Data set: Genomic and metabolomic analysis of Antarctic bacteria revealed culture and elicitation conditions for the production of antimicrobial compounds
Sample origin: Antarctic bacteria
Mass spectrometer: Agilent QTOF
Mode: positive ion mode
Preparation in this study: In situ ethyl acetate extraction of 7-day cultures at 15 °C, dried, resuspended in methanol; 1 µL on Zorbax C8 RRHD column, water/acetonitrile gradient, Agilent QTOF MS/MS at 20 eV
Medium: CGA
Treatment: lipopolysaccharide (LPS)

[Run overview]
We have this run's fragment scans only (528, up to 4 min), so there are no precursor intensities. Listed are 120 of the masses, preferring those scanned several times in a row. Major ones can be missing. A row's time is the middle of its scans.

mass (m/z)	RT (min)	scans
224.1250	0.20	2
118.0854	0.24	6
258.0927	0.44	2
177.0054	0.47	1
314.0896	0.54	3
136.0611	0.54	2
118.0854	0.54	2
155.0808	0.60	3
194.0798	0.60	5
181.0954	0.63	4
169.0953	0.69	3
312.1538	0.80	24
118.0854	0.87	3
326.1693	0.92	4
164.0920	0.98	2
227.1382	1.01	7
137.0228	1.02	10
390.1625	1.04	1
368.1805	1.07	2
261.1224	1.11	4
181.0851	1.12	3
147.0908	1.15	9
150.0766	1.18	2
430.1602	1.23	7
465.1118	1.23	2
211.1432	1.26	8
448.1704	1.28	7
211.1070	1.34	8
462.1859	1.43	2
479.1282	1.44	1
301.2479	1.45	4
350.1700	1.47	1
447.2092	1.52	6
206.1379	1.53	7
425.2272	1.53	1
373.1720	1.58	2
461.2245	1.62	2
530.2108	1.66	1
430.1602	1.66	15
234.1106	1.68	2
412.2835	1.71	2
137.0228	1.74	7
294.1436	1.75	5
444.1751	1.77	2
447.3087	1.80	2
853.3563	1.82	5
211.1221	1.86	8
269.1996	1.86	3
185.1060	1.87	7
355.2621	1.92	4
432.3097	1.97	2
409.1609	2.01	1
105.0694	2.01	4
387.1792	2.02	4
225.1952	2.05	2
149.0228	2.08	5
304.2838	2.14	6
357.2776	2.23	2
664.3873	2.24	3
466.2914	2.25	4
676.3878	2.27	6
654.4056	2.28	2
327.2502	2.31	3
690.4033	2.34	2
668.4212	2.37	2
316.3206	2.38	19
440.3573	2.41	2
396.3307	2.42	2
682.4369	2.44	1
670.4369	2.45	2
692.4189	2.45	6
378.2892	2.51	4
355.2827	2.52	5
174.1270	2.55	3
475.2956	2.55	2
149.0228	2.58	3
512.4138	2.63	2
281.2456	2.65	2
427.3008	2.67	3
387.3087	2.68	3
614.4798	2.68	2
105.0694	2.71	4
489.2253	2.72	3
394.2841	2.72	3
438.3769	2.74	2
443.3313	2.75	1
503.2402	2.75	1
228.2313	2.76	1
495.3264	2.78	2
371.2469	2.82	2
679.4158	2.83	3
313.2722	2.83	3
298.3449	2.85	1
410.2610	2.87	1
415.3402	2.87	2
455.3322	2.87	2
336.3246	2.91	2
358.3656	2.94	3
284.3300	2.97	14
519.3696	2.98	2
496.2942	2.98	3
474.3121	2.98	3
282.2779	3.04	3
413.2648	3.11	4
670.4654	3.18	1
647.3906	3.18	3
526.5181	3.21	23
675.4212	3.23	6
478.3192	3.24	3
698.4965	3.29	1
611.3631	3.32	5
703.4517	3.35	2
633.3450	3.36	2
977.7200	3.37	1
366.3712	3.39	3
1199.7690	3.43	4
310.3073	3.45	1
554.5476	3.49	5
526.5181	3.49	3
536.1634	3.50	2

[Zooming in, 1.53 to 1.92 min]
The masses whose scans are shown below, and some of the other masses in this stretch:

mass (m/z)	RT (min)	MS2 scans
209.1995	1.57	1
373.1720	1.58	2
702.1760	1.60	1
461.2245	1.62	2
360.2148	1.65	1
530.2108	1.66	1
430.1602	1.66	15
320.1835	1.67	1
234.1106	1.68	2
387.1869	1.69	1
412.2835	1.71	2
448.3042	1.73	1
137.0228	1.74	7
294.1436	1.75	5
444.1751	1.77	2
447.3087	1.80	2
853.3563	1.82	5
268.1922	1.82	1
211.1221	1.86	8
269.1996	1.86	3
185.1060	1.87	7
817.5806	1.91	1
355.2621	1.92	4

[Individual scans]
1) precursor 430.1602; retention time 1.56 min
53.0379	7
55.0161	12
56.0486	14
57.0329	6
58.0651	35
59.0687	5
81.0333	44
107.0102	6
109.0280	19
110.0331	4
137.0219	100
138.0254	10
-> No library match. Candidate ion formulas, none certain: C21H24N3O7+, score 0.23; C22H28N3O2S2+, score 0.13. Fragments with one fitting formula: 58.0651 C3H8N+, 57.0329 C3H5O+, 56.0486 C3H6N+, 55.0161 C3H3O+.

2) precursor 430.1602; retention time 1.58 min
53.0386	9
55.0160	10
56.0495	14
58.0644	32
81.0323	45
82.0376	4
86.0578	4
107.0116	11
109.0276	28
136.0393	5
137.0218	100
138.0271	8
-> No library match. No confident formula. Fragments with one fitting formula: 58.0644 C3H8N+, 56.0495 C3H6N+, 53.0386 C4H5+.

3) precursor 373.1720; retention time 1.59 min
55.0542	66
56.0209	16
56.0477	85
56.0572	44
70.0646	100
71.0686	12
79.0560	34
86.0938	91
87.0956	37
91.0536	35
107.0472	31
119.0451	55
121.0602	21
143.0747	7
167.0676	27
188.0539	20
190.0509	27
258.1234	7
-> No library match. No confident formula. Fragments with one fitting formula: 70.0646 C4H8N+, 56.0477 C3H6N+, 55.0542 C4H7+. Commonly read as 70.0646 (proline immonium), though other structures fit.

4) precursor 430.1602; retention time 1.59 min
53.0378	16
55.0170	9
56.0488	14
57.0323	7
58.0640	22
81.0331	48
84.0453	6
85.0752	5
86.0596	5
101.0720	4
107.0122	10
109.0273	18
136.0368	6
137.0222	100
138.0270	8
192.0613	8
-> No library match. Candidate ion formulas, none certain: C21H24N3O7+, score 0.27; C22H28N3O2S2+, score 0.14. Fragments with one fitting formula: 84.0453 C4H6NO+, 58.0640 C3H8N+, 57.0323 C3H5O+, 56.0488 C3H6N+, 55.0170 C3H3O+.

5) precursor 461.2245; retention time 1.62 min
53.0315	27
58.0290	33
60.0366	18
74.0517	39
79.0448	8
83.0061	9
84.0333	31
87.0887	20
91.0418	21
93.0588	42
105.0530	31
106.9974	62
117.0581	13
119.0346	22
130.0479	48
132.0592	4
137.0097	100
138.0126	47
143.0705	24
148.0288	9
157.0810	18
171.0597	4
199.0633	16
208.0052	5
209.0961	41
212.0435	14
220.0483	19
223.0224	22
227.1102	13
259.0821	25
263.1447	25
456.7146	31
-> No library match. No confident formula. Fragments with one fitting formula: 105.0530 C4H9O3+, 58.0290 C2H4NO+.

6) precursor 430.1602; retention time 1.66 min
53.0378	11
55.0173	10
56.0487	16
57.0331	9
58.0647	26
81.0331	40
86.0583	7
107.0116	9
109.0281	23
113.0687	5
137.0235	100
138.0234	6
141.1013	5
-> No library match. No confident formula. Fragments with one fitting formula: 86.0583 C4H8NO+, 58.0647 C3H8N+, 57.0331 C3H5O+, 56.0487 C3H6N+, 55.0173 C3H3O+.

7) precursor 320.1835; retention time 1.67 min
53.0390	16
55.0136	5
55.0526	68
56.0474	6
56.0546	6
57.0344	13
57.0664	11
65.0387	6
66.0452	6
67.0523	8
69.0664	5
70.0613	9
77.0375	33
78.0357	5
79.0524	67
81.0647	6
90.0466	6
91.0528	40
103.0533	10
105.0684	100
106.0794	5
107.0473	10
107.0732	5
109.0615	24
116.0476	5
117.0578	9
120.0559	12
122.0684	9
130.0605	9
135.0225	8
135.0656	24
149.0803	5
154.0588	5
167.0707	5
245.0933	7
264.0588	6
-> Ion formula probably C18H26NO4+. (p = 0.60)

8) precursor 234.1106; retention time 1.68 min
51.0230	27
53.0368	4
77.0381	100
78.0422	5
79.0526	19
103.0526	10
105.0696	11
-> Ion formula probably C13H16NO3+. (p = 0.80)

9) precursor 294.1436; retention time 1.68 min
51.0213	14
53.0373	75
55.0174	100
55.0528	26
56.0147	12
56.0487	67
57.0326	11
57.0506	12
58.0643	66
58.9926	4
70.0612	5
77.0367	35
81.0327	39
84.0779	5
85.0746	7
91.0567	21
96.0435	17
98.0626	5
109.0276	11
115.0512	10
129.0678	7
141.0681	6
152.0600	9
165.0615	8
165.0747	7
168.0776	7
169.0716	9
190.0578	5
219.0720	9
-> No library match. Candidate ion formulas, none certain: C14H20N3O4+, score 0.40. Fragments with one fitting formula: 58.0643 C3H8N+, 57.0326 C3H5O+, 56.0487 C3H6N+, 55.0528 C4H7+, 55.0174 C3H3O+.

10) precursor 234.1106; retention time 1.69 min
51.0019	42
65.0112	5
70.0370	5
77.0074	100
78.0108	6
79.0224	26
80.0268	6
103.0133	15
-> Ion formula probably C13H16NO3+. A better scan would help confirm this. Much of the strong signal is not assigned to this ion.

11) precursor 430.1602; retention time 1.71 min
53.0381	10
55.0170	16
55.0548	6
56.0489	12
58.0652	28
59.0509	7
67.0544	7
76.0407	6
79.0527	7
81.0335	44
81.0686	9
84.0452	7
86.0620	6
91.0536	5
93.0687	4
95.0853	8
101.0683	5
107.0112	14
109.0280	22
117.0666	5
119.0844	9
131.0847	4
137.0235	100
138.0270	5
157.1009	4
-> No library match. Candidate ion formulas, none certain: C21H24N3O7+, score 0.21. Fragments with one fitting formula: 84.0452 C4H6NO+, 67.0544 C5H7+, 58.0652 C3H8N+, 56.0489 C3H6N+, 55.0170 C3H3O+.

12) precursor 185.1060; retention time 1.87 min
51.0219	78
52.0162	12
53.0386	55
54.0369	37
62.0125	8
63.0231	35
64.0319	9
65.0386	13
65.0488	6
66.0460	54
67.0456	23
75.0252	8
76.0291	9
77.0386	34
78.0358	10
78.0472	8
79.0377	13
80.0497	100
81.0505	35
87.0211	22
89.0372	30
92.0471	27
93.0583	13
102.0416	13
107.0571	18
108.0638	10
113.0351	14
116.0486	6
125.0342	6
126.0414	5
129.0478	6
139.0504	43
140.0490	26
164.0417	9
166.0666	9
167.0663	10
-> C12H13N2+; most likely C12H12N2 as [M+H]+. No structure assigned. (p = 0.97)

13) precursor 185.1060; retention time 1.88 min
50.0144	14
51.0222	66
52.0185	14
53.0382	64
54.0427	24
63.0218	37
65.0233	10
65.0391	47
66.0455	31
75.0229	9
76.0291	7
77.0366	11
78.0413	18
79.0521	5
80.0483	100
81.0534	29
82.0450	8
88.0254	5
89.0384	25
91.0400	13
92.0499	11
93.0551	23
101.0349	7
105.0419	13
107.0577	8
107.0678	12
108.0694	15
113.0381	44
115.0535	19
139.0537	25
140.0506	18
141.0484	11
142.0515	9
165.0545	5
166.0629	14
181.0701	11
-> C12H13N2+; most likely C12H12N2 as [M+H]+. No structure assigned. (p = 0.97)

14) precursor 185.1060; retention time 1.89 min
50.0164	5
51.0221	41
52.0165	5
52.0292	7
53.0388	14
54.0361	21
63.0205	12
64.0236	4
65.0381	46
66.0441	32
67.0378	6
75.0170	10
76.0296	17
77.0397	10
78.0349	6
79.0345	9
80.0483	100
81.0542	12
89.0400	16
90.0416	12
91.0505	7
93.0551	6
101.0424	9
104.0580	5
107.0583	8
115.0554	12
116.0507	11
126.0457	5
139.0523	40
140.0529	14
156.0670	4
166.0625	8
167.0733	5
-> C12H13N2+; most likely C12H12N2 as [M+H]+. No structure assigned. (p = 0.97)

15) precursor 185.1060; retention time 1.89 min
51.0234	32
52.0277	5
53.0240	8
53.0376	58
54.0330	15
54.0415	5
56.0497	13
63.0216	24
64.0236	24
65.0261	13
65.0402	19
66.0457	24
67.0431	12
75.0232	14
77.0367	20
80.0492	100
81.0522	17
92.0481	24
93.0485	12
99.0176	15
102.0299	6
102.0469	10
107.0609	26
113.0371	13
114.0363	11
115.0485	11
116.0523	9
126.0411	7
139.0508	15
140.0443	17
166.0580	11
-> C12H13N2+; most likely C12H12N2 as [M+H]+. No structure assigned. (p = 0.94)

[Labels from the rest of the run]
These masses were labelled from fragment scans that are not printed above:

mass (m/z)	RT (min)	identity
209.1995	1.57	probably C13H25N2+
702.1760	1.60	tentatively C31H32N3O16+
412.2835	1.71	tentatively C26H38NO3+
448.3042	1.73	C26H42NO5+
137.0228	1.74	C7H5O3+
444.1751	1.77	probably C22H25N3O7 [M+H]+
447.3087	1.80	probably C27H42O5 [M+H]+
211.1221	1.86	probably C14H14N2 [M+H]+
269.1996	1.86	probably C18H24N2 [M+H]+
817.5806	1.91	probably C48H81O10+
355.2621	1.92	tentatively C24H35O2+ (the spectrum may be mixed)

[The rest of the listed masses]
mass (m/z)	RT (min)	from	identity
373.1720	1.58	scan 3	not assigned
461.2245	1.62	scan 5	not assigned
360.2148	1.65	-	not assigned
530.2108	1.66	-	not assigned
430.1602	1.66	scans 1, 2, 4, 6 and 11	not assigned
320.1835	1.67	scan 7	tentatively C18H26NO4+
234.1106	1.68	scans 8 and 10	tentatively C13H16NO3+
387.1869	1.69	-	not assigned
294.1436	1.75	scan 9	not assigned
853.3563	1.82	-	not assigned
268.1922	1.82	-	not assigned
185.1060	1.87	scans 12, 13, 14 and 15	probably C12H12N2 [M+H]+